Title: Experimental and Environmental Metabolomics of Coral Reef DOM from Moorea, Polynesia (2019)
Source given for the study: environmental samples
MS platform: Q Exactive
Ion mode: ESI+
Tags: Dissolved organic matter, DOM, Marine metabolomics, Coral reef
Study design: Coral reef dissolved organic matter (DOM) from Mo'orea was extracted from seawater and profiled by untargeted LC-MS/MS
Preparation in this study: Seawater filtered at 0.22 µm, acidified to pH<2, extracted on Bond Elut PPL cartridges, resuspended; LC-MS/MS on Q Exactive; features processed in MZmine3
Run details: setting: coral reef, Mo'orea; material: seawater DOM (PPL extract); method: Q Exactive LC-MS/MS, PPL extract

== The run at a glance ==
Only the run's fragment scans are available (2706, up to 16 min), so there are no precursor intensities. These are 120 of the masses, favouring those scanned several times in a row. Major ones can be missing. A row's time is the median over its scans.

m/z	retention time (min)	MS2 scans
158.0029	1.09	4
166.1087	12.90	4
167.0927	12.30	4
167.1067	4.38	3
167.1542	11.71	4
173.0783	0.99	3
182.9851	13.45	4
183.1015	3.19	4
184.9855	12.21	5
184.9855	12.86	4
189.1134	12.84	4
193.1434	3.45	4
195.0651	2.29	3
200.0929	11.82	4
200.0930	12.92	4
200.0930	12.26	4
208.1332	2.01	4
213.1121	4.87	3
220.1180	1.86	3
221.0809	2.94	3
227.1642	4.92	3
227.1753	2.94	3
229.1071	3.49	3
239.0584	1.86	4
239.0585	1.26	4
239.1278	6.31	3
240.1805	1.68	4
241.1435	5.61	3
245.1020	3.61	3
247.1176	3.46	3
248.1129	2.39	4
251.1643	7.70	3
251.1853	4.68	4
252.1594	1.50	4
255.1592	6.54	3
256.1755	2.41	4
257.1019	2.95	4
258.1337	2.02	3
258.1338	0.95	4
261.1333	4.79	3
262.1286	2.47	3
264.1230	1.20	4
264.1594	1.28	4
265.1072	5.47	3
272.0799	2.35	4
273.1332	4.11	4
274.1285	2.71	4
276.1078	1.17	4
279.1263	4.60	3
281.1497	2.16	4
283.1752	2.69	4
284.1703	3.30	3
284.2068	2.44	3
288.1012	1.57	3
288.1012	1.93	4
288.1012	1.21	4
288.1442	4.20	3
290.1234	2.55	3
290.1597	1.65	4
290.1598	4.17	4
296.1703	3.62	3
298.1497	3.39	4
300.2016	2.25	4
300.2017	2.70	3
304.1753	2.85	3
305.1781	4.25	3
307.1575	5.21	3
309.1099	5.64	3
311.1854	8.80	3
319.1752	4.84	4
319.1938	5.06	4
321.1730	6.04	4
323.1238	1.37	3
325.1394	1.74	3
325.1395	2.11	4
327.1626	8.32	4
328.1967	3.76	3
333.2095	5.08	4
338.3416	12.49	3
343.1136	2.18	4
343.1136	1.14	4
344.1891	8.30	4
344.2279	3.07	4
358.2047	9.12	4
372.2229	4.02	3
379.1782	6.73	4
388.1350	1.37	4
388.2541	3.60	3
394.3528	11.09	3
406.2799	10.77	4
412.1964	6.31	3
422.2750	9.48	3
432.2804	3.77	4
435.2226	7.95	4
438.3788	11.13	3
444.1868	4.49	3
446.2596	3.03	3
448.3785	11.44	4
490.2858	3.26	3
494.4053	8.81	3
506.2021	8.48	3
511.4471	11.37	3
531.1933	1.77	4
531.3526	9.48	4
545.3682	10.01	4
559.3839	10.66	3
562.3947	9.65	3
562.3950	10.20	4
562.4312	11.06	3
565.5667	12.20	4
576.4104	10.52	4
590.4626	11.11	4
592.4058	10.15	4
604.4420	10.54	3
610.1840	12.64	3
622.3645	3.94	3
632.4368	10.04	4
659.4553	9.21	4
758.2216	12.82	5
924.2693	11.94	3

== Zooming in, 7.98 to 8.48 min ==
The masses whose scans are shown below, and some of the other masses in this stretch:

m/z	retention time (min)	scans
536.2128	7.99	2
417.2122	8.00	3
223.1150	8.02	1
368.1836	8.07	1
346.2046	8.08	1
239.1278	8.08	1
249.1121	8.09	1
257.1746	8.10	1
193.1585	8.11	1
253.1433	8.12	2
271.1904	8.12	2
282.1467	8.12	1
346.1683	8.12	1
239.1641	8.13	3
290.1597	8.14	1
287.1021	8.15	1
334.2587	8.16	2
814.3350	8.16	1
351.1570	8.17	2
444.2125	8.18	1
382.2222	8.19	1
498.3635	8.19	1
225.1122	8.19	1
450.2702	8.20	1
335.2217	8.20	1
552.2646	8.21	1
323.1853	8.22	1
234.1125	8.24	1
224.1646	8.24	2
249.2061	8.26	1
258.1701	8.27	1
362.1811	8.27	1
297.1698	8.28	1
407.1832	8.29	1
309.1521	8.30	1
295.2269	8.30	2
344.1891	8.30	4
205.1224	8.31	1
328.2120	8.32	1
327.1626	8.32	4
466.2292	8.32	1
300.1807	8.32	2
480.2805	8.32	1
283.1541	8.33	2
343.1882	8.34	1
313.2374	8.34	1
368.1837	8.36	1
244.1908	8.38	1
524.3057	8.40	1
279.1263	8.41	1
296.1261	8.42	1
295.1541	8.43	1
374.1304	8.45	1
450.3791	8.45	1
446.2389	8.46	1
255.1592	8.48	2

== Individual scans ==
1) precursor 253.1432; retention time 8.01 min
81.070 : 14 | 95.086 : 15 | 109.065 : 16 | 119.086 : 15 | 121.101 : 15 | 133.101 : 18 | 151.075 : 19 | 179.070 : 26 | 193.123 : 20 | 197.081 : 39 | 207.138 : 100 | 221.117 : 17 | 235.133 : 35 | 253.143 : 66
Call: Likely formula C14H20O4 ([M+H]+, ion C14H21O4+). (p = 0.89).
Peaks: 81.070 C6H9+ (C8H12O4 lost); 95.086 C7H11+ (C7H10O4 lost); 109.065 C7H9O+ (C7H12O3 lost); 119.086 C9H11+ (C5H10O4 lost); 133.101 C10H13+ (C4H8O4 lost); 151.075 C9H11O2+ (C5H10O2 lost); 179.070 C10H11O3+ (C4H10O lost); 193.123 C12H17O2+ (C2H4O2 lost); 197.081 C10H13O4+ (C4H8 lost); 207.138 C13H19O2+ (CH2O2 lost); 221.117 C13H17O3+ (CH4O lost); 235.133 C14H19O3+ (H2O lost); 253.143 precursor

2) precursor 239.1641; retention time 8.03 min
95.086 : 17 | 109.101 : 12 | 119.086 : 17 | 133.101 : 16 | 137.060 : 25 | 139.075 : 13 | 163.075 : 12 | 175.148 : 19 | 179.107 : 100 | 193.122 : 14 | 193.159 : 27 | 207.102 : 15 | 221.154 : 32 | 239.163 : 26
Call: Composition C14H23O3+; not identified further. (p = 1.00).
Peaks: 95.086 C7H11+ (C7H12O3 lost); 109.101 C8H13+ (C6H10O3 lost); 119.086 C9H11+ (C5H12O3 lost); 133.101 C10H13+ (C4H10O3 lost); 137.060 C8H9O2+ (C6H14O lost); 139.075 C8H11O2+ (C6H12O lost); 175.148 C13H19+ (CH2O2 + H2O lost); 179.107 C11H15O2+ (C3H8O lost); 193.122 C12H17O2+ (C2H6O lost); 193.159 C13H21O+ (CH2O2 lost); 221.154 C14H21O2+ (H2O lost); 239.163 precursor

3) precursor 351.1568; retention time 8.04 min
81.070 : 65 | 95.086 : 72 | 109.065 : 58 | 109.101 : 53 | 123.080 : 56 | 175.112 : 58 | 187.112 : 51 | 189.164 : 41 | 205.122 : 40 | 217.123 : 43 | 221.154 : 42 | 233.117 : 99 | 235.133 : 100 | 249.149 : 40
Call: Ion formula probably C17H28KO5+. Another ion of the same compound would help confirm this. (p = 0.54).
Peaks: 81.070 C6H9+; 95.086 C7H11+; 109.065 C7H9O+; 109.101 C8H13+; 123.080 C8H11O+; 175.112 C12H15O+; 187.112 C13H15O+; 189.164 C14H21+ (C3H7KO5 lost); 205.122 C13H17O2+; 217.123 C14H17O2+; 221.154 C14H21O2+ (C3H7KO3 lost); 233.117 C14H17O3+; 235.133 C14H19O3+; 249.149 C15H21O3+

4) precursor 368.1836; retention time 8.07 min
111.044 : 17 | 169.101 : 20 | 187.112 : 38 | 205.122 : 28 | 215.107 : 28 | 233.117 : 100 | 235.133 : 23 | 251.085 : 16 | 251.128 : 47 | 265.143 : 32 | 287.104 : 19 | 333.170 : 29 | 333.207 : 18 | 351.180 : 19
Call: Likely calcium adduct ion: CaC14H31N3O4Na+. (p = 0.53)

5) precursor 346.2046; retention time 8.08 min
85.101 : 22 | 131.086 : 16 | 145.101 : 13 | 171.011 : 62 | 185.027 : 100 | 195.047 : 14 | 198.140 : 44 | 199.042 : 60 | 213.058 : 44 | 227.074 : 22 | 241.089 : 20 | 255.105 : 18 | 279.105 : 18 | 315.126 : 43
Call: Ion formula probably C17H32NO4S+. (p = 0.75).
Peaks: 85.101 C6H13+; 131.086 C10H11+; 145.101 C11H13+; 171.011 C7H7O3S+; 185.027 C8H9O3S+; 198.140 C15H18+•

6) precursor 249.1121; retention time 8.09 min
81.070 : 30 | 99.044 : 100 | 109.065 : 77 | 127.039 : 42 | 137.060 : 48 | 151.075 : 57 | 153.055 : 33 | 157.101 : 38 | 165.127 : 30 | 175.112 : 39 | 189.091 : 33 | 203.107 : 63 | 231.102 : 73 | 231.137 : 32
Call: Composition C14H17O4+; not identified further. (p = 1.00).
Peaks: 81.070 C6H9+ (C8H8O4 lost); 99.044 C5H7O2+ (C9H10O2 lost); 109.065 C7H9O+ (C7H8O3 lost); 127.039 C6H7O3+ (C8H10O lost); 137.060 C8H9O2+ (C6H8O2 lost); 151.075 C9H11O2+ (C5H6O2 lost); 153.055 C8H9O3+ (C6H8O lost); 157.101 C12H13+ (C2H4O4 lost); 165.127 C11H17O+ (C3O3 lost); 175.112 C12H15O+ (C2H2O3 lost); 189.091 C12H13O2+ (C2H4O2 lost); 203.107 C13H15O2+ (CH2O2 lost); 231.102 C14H15O3+ (H2O lost)

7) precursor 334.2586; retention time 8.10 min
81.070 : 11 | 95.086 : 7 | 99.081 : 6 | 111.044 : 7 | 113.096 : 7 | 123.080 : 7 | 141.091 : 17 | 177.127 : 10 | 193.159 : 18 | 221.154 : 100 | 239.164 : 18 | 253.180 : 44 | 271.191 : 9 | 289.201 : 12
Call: Likely formula C17H32O5 ([M+NH4]+, ion C17H36NO5+). (p = 0.91).
Peaks: 81.070 C6H9+; 95.086 C7H11+; 99.081 C6H11O+; 111.044 C6H7O2+; 113.096 C7H13O+; 123.080 C8H11O+; 141.091 C8H13O2+; 177.127 C12H17O+; 221.154 C14H21O2+; 239.164 C14H23O3+; 253.180 C15H25O3+; 271.191 C15H27O4+; 289.201 C15H29O5+ (C2H7N lost)

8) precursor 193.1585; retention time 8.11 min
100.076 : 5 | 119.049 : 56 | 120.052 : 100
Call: Ion formula probably C13H21O+. This scan alone may not settle the call. Some main peaks are unassigned, so the spectrum may be mixed.

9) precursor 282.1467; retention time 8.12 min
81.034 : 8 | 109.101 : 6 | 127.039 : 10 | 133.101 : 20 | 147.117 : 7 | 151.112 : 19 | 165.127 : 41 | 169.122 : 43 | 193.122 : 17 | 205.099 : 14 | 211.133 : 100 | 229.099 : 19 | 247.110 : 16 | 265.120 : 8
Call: Ion formula probably C13H25KNO3+. Another ion of the same compound would help confirm this. (p = 0.51).
Peaks: 81.034 C5H5O+; 109.101 C8H13+ (C5H12KNO3 lost); 127.039 C6H7O3+; 133.101 C10H13+; 147.117 C11H15+; 151.112 C10H15O+; 165.127 C11H17O+; 169.122 C10H17O2+ (C3H8KNO lost); 193.122 C12H17O2+; 205.099 C11H18KO+ (C2H7NO2 lost); 211.133 C12H19O3+; 229.099 C13H18KO+ (2 H2O + NH3 lost); 247.110 C13H20KO2+ (H2O + NH3 lost); 265.120 C13H22KO3+ (NH3 lost)

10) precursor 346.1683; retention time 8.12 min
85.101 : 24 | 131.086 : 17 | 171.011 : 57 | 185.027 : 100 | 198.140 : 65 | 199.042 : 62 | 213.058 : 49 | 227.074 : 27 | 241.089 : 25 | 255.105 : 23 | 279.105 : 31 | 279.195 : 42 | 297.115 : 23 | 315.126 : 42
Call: Ion formula probably C16H28NO5S+. (p = 0.72).
Peaks: 85.101 C6H13+; 131.086 C10H11+; 171.011 C7H7O3S+ (C9H21NO2 lost); 185.027 C8H9O3S+ (C8H19NO2 lost); 198.140 C15H18+•; 199.042 C9H11O3S+ (C7H17NO2 lost); 213.058 C10H13O3S+ (C6H15NO2 lost); 227.074 C11H15O3S+ (C5H13NO2 lost); 241.089 C12H17O3S+ (C4H11NO2 lost); 255.105 C13H19O3S+ (C3H9NO2 lost); 279.105 C15H19O3S+; 297.115 C15H21O4S+; 315.126 C15H23O5S+ (CH5N lost)

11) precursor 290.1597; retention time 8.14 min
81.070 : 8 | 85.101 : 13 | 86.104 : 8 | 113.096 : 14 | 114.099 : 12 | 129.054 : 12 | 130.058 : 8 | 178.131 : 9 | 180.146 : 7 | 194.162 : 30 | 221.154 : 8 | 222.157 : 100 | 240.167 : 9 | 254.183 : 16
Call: Composition C13H24NO6+; not identified further. This scan alone may not settle the call. Some main peaks are unassigned, so the spectrum may be mixed.

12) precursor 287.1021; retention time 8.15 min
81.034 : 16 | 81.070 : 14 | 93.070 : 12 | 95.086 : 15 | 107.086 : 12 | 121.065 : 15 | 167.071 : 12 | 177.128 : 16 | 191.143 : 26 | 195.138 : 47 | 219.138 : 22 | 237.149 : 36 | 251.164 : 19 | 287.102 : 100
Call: Fragments with one fitting formula: 167.071 C9H11O3+, 121.065 C8H9O+, 107.086 C8H11+, 95.086 C7H11+, 93.070 C7H9+, 81.070 C6H9+, 81.034 C5H5O+. No formula scored well. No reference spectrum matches.

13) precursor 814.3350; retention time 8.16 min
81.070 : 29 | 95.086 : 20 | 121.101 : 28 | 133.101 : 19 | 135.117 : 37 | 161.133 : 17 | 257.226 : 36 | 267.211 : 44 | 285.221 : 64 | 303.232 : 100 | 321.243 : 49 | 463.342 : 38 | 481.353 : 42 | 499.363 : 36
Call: Fragments with one fitting formula: 161.133 C12H17+, 135.117 C10H15+, 133.101 C10H13+, 95.086 C7H11+, 81.070 C6H9+. No formula scored well. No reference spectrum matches.

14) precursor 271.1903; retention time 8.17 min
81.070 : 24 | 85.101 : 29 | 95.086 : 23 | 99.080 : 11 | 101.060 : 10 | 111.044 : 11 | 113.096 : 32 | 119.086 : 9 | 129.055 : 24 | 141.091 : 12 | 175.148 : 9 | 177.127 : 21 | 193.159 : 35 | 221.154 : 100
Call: Likely formula C15H26O4 ([M+H]+, ion C15H27O4+). (p = 0.86).
Peaks: 81.070 C6H9+ (C9H18O4 lost); 85.101 C6H13+ (C9H14O4 lost); 95.086 C7H11+ (C8H16O4 lost); 99.080 C6H11O+ (C9H16O3 lost); 101.060 C5H9O2+ (C10H18O2 lost); 111.044 C6H7O2+ (C9H20O2 lost); 113.096 C7H13O+ (C8H14O3 lost); 119.086 C9H11+; 129.055 C6H9O3+ (C9H18O lost); 141.091 C8H13O2+ (C7H14O2 lost); 175.148 C13H19+; 177.127 C12H17O+; 193.159 C13H21O+ (C2H6O3 lost); 221.154 C14H21O2+

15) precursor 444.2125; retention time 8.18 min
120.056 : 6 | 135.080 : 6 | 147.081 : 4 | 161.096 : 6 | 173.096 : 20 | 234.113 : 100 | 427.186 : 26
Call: Composition C23H30N3O6+; not identified further. (p = 1.00). Likely class: Benzene and substituted derivatives.
Peaks: 120.056 C6H6N3+; 135.080 C9H11O+; 147.081 C10H11O+; 161.096 C11H13O+; 173.096 C12H13O+; 234.113 C13H16NO3+; 427.186 C23H27N2O6+ (NH3 lost)

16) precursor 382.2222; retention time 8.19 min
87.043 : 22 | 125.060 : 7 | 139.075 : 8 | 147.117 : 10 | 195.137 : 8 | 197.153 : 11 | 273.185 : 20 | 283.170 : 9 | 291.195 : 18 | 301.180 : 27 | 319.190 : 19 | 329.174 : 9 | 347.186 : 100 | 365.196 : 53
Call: Likely formula C20H28O6 ([M+NH4]+, ion C20H32NO6+). (p = 0.97).
Peaks: 87.043 C4H7O2+; 125.060 C7H9O2+; 139.075 C8H11O2+; 147.117 C11H15+; 197.153 C12H21O2+ (C8H11NO4 lost); 273.185 C18H25O2+ (C2H7NO4 lost); 283.170 C19H23O2+; 291.195 C18H27O3+ (C2H5NO3 lost); 301.180 C19H25O3+; 319.190 C19H27O4+ (CH5NO2 lost); 329.174 C20H25O4+ (2 H2O + NH3 lost); 347.186 C20H27O5+ (H2O + NH3 lost); 365.196 C20H29O6+ (NH3 lost)

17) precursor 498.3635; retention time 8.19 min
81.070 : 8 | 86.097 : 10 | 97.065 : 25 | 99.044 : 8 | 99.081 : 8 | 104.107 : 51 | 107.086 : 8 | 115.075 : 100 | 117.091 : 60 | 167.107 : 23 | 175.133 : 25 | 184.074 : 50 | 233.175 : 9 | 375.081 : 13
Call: Formula candidates: C24H52NO9+ 0.60. Under C24H52NO9+: fragments: 233.175 C12H25O4+, 175.133 C9H19O3+, 167.107 C10H15O2+, 117.091 C6H13O2+, 115.075 C6H11O2+, 107.086 C8H11+, 99.081 C6H11O+, 99.044 C5H7O2+, 97.065 C6H9O+, 81.070 C6H9+. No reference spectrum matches.

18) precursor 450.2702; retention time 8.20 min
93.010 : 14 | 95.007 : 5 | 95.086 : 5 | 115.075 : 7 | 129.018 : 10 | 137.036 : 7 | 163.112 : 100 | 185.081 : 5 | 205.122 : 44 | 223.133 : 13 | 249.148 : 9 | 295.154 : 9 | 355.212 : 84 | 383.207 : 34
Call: Likely formula C21H36O9 ([M+NH4]+, ion C21H40NO9+). This scan alone may not settle the call. (p = 0.85).
Peaks: 95.086 C7H11+; 115.075 C6H11O2+; 129.018 C5H5O4+; 163.112 C11H15O+; 185.081 C9H13O4+; 205.122 C13H17O2+; 223.133 C13H19O3+; 355.212 C19H31O6+; 383.207 C20H31O7+

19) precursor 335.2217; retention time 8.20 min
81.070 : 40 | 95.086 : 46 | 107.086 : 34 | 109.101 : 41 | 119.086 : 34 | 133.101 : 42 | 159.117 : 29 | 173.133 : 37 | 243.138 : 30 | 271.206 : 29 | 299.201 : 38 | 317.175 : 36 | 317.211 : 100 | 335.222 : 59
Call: Composition C20H31O4+; not identified further. (p = 1.00).
Peaks: 81.070 C6H9+; 95.086 C7H11+; 107.086 C8H11+; 109.101 C8H13+; 119.086 C9H11+; 133.101 C10H13+; 159.117 C12H15+ (C8H16O4 lost); 173.133 C13H17+ (C7H14O4 lost); 271.206 C19H27O+ (CH2O2 + H2O lost); 299.201 C20H27O2+ (2 H2O lost); 317.211 C20H29O3+ (H2O lost); 335.222 precursor

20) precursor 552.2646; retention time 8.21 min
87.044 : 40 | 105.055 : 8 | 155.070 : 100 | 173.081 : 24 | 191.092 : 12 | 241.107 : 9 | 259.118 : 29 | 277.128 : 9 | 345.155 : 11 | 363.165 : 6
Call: [M+NH4]+ of C24H38O13, probably CC(O)CC(=O)OC(C)CC(=O)OC(C)CC(=O)OC(C)CC(=O)OC(C)CC(=O)OC(C)CC(=O)O. (p = 0.75).
Peaks: 87.044 C4H7O2+; 105.055 C4H9O3+; 155.070 C8H11O3+; 173.081 C8H13O4+; 191.092 C8H15O5+; 241.107 C12H17O5+; 259.118 C12H19O6+; 277.128 C12H21O7+; 345.155 C16H25O8+; 363.165 C16H27O9+ (C8H15NO4 lost)
Ranked candidates for C24H38O13 [M+NH4]+: CC(O)CC(=O)OC(C)CC(=O)OC(C)CC(=O)OC(C)CC(=O)OC(C)CC(=O)OC(C)CC(=O)O 0.75; not listed 0.25

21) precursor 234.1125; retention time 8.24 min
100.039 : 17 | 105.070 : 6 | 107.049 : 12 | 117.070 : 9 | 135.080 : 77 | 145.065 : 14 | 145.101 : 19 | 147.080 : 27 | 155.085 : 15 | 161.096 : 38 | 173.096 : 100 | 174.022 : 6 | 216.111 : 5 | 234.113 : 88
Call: Composition C13H16NO3+; not identified further. (p = 1.00). Likely class: Phenol ethers.
Peaks: 100.039 C4H6NO2+ (C9H10O lost); 105.070 C8H9+ (C5H7NO3 lost); 107.049 C7H7O+ (C6H9NO2 lost); 117.070 C9H9+ (C4H7NO3 lost); 135.080 C9H11O+ (C4H5NO2 lost); 145.065 C10H9O+ (C3H7NO2 lost); 145.101 C11H13+ (C2H3NO3 lost); 147.080 C10H11O+ (C3H5NO2 lost); 155.085 C12H11+ (CH5NO3 lost); 161.096 C11H13O+ (C2H3NO2 lost); 173.096 C12H13O+ (CH3NO2 lost); 234.113 precursor

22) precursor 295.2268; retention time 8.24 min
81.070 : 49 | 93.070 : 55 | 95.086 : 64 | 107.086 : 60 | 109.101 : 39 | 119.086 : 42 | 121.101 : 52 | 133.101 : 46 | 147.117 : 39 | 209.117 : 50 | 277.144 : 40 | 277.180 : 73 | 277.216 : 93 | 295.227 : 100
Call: Composition C18H31O3+; not identified further. (p = 1.00).
Peaks: 81.070 C6H9+; 93.070 C7H9+; 95.086 C7H11+; 107.086 C8H11+ (C10H20O3 lost); 109.101 C8H13+ (C10H18O3 lost); 119.086 C9H11+ (C9H20O3 lost); 133.101 C10H13+ (C8H18O3 lost); 147.117 C11H15+ (C7H16O3 lost); 209.117 C12H17O3+ (C6H14 lost); 277.216 C18H29O2+ (H2O lost); 295.227 precursor

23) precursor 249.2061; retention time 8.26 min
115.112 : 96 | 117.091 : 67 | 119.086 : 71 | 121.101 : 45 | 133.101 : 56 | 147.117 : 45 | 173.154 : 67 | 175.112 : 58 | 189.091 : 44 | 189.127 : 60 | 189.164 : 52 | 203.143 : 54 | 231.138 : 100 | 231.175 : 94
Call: Likely formula C13H28O4 ([M+H]+, ion C13H29O4+).

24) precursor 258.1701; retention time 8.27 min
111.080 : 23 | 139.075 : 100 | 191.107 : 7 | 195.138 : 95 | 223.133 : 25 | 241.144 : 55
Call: Composition C13H24NO4+; not identified further. (p = 1.00).
Peaks: 111.080 C7H11O+ (C6H13NO3 lost); 139.075 C8H11O2+ (C5H13NO2 lost); 191.107 C12H15O2+; 195.138 C12H19O2+ (CH5NO2 lost); 223.133 C13H19O3+ (H2O + NH3 lost); 241.144 C13H21O4+ (NH3 lost)

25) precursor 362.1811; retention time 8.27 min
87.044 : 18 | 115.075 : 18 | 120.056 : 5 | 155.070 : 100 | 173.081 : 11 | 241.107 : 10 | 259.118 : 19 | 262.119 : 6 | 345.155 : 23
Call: Tentatively CC1CC(=O)OC(C)CC(=O)OC(C)CC(=O)OC(C)CC(=O)O1 (C16H24O8, [M+NH4]+). (p = 0.52).
Peaks: 87.044 C4H7O2+; 115.075 C6H11O2+; 155.070 C8H11O3+; 173.081 C8H13O4+ (C8H15NO4 lost); 241.107 C12H17O5+ (C4H11NO3 lost); 259.118 C12H19O6+ (C4H9NO2 lost); 345.155 C16H25O8+ (NH3 lost)
Ranked candidates for C16H24O8 [M+NH4]+: CC1CC(=O)OC(C)CC(=O)OC(C)CC(=O)OC(C)CC(=O)O1 0.52; not listed 0.48

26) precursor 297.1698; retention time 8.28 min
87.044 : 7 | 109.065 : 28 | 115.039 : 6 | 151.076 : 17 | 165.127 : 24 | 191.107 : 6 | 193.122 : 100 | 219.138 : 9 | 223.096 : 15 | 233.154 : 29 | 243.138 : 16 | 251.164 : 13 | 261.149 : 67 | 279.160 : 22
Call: Composition C16H25O5+; not identified further. (p = 1.00).
Peaks: 87.044 C4H7O2+; 109.065 C7H9O+ (C9H16O4 lost); 115.039 C5H7O3+ (C11H18O2 lost); 151.076 C9H11O2+ (C7H14O3 lost); 165.127 C11H17O+ (C5H8O4 lost); 191.107 C12H15O2+ (C4H10O3 lost); 193.122 C12H17O2+ (C4H8O3 lost); 219.138 C14H19O2+ (C2H6O3 lost); 223.096 C12H15O4+ (C4H10O lost); 233.154 C15H21O2+ (CH2O2 + H2O lost); 243.138 C16H19O2+ (3 H2O lost); 251.164 C15H23O3+ (CH2O2 lost); 261.149 C16H21O3+ (2 H2O lost); 279.160 C16H23O4+ (H2O lost)

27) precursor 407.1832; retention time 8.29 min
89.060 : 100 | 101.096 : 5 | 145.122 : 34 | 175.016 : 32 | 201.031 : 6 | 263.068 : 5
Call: Fragments with one fitting formula: 145.122 C8H17O2+, 89.060 C4H9O2+. Commonly read as 89.060 (polyethylene glycol unit), though other structures fit. Formula candidates: C18H32O8P+ 0.32. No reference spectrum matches.

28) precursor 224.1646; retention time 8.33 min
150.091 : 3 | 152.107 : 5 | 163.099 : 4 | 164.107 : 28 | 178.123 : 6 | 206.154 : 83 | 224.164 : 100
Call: Likely formula C13H21NO2 ([M+H]+, ion C13H22NO2+). (p = 0.86).
Peaks: 150.091 C9H12NO+ (C4H10O lost); 152.107 C9H14NO+ (C4H8O lost); 164.107 C10H14NO+ (C3H8O lost); 178.123 C11H16NO+ (C2H6O lost); 206.154 C13H20NO+ (H2O lost); 224.164 precursor

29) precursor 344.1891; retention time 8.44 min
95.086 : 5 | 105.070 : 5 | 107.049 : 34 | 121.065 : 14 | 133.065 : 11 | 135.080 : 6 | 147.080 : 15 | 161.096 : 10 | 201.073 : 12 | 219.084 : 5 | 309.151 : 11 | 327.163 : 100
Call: Composition C17H30NO4S+; not identified further. (p = 0.99).
Peaks: 95.086 C7H11+; 105.070 C8H9+; 107.049 C7H7O+; 121.065 C8H9O+; 133.065 C9H9O+; 135.080 C9H11O+; 147.080 C10H11O+; 161.096 C11H13O+; 309.151 C17H25O3S+ (H2O + NH3 lost); 327.163 C17H27O4S+ (NH3 lost)

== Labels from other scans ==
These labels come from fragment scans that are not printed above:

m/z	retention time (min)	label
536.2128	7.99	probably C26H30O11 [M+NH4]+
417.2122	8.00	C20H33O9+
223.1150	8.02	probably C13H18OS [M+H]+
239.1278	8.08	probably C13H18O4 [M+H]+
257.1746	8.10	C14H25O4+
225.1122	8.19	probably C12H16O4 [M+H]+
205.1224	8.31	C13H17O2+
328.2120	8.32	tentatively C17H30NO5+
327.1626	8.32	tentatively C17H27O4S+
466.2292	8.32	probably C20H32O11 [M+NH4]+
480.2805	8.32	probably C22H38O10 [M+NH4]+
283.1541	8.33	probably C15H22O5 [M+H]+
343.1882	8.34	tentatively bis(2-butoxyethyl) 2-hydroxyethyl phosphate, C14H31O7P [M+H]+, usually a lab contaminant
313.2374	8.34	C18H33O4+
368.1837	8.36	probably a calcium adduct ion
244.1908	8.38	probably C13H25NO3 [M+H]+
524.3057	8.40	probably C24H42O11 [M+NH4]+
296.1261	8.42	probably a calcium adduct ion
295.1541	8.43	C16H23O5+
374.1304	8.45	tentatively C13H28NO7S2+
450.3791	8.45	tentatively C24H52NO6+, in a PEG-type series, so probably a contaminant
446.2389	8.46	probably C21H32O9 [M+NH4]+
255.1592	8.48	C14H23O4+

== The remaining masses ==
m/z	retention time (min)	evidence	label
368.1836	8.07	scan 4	probably a calcium adduct ion
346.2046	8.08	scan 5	tentatively C17H32NO4S+
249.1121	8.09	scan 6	C14H17O4+
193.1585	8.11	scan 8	tentatively C13H21O+ (the spectrum may be mixed)
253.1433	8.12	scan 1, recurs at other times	probably C14H20O4 [M+H]+ (perhaps background, or a peak's tail)
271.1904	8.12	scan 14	probably C15H26O4 [M+H]+
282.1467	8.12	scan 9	tentatively C13H25KNO3+
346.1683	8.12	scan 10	tentatively C16H28NO5S+
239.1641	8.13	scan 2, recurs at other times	C14H23O3+ (perhaps background, or a peak's tail)
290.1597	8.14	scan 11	probably C13H24NO6+ (the spectrum may be mixed)
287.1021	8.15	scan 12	unlabelled
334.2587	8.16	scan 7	probably C17H32O5 [M+NH4]+
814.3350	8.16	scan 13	unlabelled
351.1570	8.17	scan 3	tentatively C17H28KO5+
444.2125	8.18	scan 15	C23H30N3O6+
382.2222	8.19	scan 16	probably C20H28O6 [M+NH4]+
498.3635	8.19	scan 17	unlabelled
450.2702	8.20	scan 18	probably C21H36O9 [M+NH4]+
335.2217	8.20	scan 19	C20H31O4+
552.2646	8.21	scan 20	likely CC(O)CC(=O)OC(C)CC(=O)OC(C)CC(=O)OC(C)CC(=O)OC(C)CC(=O)OC(C)CC(=O)O, C24H38O13 [M+NH4]+, usually a lab contaminant
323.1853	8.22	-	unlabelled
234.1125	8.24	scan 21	C13H16NO3+
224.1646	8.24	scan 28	probably C13H21NO2 [M+H]+
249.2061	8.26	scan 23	probably C13H28O4 [M+H]+
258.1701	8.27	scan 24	C13H24NO4+
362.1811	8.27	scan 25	tentatively CC1CC(=O)OC(C)CC(=O)OC(C)CC(=O)OC(C)CC(=O)O1, C16H24O8 [M+NH4]+
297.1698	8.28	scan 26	C16H25O5+
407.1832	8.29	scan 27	unlabelled
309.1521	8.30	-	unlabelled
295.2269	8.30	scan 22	C18H31O3+
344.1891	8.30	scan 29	C17H30NO4S+
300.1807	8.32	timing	probably [M+NH4]+ of the molecule that gives 283.1541 (C15H22O5)
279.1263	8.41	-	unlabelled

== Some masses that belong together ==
- At 8.33 min, 2 masses probably come from one molecule, C15H22O5: 283.1541 [M+H]+ and 300.1807 [M+NH4]+.